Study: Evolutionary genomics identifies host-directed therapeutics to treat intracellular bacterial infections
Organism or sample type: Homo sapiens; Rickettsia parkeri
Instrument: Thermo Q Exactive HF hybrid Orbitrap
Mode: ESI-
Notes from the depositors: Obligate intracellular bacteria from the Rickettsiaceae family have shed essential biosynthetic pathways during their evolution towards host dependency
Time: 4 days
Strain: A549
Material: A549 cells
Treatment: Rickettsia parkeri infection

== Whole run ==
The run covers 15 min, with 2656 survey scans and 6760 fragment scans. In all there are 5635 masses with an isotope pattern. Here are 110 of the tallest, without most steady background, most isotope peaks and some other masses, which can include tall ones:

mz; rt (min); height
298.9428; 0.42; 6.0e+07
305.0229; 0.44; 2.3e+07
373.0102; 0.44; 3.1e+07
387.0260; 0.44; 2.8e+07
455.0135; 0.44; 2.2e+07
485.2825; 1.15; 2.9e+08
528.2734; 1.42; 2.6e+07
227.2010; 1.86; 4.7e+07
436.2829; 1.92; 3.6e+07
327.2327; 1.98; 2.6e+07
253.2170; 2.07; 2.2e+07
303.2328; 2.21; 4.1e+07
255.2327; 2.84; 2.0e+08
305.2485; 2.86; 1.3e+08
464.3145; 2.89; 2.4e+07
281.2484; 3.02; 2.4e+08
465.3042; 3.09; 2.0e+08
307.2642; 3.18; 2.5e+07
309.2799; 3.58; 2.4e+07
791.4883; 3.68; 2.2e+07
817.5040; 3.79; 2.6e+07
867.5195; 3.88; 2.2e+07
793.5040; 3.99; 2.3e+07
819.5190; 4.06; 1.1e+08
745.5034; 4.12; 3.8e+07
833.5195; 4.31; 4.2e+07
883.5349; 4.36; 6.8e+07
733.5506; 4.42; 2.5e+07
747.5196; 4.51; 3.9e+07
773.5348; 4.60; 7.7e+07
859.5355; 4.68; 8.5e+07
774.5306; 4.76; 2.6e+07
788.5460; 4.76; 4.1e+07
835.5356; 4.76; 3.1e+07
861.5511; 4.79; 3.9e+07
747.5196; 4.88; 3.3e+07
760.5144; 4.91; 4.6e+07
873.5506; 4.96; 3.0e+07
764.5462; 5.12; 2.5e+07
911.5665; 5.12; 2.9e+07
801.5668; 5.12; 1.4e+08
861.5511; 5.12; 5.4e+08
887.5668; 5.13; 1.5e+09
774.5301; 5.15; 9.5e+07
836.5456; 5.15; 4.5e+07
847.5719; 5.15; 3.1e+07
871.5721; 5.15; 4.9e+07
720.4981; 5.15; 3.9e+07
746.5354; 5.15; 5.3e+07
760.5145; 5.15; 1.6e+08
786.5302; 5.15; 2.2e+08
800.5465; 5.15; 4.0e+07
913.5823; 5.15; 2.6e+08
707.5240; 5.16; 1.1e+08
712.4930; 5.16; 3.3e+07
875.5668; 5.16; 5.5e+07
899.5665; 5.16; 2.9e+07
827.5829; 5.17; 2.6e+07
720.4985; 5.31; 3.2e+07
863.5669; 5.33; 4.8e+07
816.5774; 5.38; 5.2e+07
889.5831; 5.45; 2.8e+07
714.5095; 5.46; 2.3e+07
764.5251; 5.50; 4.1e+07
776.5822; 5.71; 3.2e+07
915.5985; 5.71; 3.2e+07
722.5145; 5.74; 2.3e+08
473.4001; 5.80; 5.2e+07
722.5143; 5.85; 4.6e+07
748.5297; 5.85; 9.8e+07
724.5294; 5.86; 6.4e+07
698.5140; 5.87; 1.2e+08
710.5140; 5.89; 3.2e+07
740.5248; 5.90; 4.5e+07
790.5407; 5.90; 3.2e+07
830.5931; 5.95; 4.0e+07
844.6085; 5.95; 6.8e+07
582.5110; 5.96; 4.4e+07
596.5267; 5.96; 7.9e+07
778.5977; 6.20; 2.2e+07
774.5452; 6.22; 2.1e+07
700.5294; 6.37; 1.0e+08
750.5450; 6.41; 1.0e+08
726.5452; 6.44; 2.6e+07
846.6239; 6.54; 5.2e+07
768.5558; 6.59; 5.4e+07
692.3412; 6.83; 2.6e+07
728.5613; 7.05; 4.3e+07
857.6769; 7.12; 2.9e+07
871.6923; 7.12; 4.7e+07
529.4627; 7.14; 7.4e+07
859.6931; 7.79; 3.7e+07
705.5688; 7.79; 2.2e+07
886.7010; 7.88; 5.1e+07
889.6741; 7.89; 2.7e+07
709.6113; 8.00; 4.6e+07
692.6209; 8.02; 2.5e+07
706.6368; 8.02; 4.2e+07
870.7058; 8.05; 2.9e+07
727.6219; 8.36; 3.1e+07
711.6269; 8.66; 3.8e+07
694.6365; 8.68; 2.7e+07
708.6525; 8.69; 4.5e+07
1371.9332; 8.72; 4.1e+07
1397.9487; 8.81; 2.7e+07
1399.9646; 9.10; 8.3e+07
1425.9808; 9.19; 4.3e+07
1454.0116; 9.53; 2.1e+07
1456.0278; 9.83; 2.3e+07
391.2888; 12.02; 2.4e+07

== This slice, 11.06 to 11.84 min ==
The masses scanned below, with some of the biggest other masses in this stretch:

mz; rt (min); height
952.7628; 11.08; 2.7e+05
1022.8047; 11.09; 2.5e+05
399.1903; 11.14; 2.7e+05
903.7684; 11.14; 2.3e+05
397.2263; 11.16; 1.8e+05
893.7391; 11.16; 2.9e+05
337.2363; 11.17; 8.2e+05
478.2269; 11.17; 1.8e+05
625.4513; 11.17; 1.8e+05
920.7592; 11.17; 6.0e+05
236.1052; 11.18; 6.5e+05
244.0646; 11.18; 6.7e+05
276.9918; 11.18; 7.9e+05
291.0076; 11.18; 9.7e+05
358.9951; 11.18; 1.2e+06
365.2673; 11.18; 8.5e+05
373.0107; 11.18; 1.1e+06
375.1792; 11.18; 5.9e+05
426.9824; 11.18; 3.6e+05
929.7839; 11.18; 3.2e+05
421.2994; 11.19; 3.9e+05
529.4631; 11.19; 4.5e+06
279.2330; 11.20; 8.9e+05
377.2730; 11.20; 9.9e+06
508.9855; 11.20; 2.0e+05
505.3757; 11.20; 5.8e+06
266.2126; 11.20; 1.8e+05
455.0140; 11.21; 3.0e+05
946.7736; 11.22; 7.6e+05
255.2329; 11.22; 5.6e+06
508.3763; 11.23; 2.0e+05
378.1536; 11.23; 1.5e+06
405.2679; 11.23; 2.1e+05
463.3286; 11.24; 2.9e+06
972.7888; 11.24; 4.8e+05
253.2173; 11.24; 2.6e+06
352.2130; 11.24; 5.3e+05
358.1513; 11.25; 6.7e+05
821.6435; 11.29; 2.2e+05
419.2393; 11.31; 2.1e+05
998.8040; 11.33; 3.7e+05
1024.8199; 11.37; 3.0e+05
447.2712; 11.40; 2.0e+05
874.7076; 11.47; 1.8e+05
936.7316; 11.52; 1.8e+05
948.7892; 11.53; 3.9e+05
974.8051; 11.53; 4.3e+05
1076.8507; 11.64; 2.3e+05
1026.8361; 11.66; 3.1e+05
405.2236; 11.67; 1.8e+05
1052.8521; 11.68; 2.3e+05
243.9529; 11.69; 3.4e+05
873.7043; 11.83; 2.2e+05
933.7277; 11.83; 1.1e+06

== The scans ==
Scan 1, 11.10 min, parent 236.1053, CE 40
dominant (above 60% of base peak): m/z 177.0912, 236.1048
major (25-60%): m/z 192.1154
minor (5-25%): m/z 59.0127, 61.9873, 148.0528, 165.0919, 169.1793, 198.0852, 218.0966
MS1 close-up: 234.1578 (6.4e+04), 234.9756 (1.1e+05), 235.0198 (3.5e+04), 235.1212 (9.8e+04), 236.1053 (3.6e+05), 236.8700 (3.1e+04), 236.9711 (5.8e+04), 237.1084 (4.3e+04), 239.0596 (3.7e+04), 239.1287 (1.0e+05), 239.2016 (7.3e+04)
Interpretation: Losses from the precursor: CO2 to 192.1154.

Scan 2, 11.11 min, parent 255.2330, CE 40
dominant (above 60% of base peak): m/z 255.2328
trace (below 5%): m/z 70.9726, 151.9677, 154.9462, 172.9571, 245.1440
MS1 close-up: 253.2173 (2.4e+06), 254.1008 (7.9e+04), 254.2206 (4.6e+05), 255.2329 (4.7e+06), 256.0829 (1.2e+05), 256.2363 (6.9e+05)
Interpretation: Tentative composition C16H31O2-.

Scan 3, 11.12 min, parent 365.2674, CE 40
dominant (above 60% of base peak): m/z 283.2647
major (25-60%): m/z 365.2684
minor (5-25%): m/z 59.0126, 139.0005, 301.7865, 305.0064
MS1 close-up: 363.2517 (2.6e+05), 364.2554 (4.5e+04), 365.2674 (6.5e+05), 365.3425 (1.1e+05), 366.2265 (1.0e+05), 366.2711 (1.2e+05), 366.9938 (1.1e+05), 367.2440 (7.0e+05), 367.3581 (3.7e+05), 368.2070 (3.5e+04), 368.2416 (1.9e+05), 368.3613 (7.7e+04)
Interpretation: Ranked ion formulas (unconfirmed): C20H36F3O2- 0.11.

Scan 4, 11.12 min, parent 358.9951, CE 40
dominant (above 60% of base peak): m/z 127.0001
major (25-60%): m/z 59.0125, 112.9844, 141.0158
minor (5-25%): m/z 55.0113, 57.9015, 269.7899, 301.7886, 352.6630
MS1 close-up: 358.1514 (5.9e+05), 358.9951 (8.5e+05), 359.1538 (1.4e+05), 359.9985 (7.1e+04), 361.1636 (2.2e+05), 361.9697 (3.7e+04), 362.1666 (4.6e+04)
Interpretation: Likely salt cluster ion: C8H9O8F3Na3-.

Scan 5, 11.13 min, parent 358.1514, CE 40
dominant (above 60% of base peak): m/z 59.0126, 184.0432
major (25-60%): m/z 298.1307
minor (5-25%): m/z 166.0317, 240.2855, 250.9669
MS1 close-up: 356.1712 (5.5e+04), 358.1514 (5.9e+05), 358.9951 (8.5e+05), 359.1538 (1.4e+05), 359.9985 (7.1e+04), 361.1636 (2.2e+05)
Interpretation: Likely metal adduct ion.

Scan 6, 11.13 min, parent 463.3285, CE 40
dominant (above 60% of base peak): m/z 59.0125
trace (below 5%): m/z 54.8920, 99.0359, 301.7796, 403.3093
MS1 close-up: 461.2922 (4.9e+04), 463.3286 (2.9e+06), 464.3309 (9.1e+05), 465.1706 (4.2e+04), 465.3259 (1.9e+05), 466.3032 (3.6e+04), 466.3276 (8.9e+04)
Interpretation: Tentative composition C24H47O8-. A better scan would help confirm this.

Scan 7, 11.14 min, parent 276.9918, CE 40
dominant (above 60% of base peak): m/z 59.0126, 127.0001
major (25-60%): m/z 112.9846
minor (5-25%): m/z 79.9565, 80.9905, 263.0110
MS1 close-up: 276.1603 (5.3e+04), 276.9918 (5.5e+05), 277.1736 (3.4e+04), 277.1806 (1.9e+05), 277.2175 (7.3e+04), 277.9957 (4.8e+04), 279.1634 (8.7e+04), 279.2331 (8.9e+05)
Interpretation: Likely magnesium adduct ion: MgC15H6O2Cl-.

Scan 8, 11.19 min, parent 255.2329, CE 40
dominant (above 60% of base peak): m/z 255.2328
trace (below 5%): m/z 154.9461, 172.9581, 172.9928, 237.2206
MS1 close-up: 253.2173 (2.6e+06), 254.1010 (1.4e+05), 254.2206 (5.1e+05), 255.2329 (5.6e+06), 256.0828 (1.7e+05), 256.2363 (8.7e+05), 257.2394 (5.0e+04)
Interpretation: Tentative composition C16H31O2-. A better scan would help confirm this.

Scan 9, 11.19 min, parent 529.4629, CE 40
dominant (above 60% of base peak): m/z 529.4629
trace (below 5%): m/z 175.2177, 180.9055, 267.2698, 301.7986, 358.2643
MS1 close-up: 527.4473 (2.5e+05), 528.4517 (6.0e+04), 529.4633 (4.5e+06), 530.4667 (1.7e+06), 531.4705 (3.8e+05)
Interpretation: Tentative composition C35H61O3-.

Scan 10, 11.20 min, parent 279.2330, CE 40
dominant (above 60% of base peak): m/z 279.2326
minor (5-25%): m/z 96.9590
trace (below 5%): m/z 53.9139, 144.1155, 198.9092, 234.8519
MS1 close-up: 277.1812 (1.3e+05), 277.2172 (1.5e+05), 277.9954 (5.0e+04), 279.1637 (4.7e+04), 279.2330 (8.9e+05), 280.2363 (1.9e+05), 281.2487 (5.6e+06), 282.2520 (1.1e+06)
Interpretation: Tentative composition C18H31O2-.

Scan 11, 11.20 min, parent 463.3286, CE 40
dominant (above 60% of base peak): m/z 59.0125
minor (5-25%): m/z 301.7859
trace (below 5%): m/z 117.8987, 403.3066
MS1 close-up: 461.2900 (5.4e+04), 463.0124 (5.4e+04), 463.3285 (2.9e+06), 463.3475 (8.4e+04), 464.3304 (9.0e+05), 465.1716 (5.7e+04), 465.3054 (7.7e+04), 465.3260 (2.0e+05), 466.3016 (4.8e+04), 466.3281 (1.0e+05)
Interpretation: Tentative composition C24H47O8-. A better scan would help confirm this.

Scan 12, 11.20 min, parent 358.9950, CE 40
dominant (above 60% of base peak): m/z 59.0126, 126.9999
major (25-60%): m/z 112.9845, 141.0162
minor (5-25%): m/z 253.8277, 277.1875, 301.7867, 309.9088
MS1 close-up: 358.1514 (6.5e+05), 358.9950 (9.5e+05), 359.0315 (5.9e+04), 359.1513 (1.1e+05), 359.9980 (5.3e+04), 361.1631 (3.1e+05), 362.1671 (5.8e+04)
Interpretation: Likely salt cluster ion: C8H9O8F3Na3-.

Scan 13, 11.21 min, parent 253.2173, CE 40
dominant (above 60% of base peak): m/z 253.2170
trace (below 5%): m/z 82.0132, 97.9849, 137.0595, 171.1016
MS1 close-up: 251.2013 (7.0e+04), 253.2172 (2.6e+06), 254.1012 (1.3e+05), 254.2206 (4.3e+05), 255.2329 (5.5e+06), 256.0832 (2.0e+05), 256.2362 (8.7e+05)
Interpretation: Tentative composition C16H29O2-.

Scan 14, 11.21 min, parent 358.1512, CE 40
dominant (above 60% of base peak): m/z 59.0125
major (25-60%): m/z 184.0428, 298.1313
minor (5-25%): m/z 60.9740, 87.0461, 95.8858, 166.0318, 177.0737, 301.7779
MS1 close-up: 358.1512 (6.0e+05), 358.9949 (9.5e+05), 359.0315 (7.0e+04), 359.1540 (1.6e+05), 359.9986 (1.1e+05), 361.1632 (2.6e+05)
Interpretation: Tentative composition C16H24NO8-.

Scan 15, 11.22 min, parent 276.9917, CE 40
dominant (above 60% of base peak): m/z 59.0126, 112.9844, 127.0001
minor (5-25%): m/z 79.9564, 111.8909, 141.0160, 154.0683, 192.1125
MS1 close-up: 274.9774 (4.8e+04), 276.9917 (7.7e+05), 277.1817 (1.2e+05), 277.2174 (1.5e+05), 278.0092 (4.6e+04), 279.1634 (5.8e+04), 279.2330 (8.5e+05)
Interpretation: Likely magnesium adduct ion: MgC15H6O2Cl-.

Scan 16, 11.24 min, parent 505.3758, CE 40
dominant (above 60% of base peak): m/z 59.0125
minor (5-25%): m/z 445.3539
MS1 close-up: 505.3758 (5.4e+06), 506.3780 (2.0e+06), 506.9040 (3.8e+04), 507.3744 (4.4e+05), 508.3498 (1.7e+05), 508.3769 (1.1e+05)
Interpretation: Ranked ion formulas (unconfirmed): C28H49N4O4- 0.21.

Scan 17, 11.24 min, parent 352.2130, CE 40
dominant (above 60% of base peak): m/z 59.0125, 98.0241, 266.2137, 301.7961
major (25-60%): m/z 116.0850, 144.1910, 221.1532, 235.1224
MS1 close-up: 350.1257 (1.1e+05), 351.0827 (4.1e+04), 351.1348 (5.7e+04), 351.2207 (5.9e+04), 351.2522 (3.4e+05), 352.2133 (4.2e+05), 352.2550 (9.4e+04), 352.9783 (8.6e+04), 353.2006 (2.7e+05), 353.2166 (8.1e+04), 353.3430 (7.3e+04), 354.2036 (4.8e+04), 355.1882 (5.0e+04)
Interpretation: Tentative composition C19H30NO5-. A better scan would help confirm this.

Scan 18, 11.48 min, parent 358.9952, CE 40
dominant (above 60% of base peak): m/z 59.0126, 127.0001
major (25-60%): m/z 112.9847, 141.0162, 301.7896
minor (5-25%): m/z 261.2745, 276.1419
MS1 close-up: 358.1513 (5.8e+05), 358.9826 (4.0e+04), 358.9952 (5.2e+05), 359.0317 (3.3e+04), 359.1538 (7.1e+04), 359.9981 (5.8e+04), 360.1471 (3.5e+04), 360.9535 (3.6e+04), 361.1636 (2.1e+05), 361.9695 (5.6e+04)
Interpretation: Likely salt cluster ion: C8H9O8F3Na3-.

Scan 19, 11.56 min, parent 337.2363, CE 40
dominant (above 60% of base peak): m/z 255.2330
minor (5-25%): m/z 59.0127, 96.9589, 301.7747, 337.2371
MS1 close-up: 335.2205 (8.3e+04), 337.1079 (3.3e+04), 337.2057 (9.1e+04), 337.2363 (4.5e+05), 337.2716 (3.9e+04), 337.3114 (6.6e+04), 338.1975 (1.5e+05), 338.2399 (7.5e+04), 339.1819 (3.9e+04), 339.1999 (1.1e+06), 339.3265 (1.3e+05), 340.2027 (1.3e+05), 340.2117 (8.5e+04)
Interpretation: Tentative composition C20H33O4-.
Peak assignments:
  255.2330 C16H31O2- (C4H2O2 lost)
  337.2371 C20H33O4- precursor

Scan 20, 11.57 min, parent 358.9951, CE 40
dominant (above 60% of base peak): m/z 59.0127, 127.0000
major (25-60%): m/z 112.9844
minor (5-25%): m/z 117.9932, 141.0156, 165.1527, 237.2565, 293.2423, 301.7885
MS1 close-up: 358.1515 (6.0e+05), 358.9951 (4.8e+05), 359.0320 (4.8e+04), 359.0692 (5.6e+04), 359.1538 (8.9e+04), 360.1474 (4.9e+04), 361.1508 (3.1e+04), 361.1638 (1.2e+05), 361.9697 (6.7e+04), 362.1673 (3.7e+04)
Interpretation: Likely salt cluster ion: C8H9O8F3Na3-.

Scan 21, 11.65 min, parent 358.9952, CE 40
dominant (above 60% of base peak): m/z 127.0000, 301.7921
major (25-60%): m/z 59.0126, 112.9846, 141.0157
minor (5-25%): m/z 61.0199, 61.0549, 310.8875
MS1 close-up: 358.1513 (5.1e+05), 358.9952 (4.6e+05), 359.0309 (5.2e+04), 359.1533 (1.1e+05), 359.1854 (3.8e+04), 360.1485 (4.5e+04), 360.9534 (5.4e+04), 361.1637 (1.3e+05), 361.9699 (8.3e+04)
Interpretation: Likely salt cluster ion: C8H9O8F3Na3-.

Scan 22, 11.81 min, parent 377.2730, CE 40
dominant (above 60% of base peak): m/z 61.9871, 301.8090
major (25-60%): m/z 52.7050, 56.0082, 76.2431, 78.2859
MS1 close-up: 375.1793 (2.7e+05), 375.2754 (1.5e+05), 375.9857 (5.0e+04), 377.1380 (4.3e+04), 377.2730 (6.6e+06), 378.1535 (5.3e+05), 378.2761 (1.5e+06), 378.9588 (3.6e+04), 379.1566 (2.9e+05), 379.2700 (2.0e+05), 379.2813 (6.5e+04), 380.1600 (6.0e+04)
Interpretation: Tentative composition C20H41O4S-. This ion alone may not settle the call. Much of the strong signal is not assigned to this ion.

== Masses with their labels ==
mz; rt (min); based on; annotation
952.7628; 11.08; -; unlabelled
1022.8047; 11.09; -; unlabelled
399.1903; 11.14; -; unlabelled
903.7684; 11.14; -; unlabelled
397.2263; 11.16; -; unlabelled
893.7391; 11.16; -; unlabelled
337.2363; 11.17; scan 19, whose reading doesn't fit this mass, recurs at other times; unlabelled (perhaps background, or a peak's tail)
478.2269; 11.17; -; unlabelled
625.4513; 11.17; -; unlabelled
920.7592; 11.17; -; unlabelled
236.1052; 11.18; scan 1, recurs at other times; unlabelled (perhaps background, or a peak's tail)
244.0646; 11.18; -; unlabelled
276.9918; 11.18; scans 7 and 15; probably a magnesium adduct ion
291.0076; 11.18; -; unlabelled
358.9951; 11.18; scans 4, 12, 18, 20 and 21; probably a salt cluster ion
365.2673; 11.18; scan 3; unlabelled
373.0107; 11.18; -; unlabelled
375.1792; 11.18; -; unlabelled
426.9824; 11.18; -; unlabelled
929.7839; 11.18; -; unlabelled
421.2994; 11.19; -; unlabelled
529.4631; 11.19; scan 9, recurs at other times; tentatively C35H61O3- (perhaps background, or a peak's tail)
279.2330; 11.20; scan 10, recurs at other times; tentatively C18H31O2- (perhaps background, or a peak's tail)
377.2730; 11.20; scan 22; tentatively C20H41O4S- (the spectrum may be mixed)
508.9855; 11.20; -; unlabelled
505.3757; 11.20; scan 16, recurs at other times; unlabelled (perhaps background, or a peak's tail)
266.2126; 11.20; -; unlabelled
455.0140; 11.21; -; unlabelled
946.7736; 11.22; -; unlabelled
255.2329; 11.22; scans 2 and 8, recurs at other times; tentatively C16H31O2- (perhaps background, or a peak's tail)
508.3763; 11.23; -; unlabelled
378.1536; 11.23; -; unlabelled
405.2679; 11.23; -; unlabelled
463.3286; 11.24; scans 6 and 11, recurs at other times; tentatively C24H47O8- (perhaps background, or a peak's tail)
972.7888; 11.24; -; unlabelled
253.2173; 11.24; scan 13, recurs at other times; tentatively C16H29O2- (perhaps background, or a peak's tail)
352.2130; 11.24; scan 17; tentatively C19H30NO5-
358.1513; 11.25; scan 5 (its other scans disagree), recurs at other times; probably a metal adduct ion (perhaps background, or a peak's tail)
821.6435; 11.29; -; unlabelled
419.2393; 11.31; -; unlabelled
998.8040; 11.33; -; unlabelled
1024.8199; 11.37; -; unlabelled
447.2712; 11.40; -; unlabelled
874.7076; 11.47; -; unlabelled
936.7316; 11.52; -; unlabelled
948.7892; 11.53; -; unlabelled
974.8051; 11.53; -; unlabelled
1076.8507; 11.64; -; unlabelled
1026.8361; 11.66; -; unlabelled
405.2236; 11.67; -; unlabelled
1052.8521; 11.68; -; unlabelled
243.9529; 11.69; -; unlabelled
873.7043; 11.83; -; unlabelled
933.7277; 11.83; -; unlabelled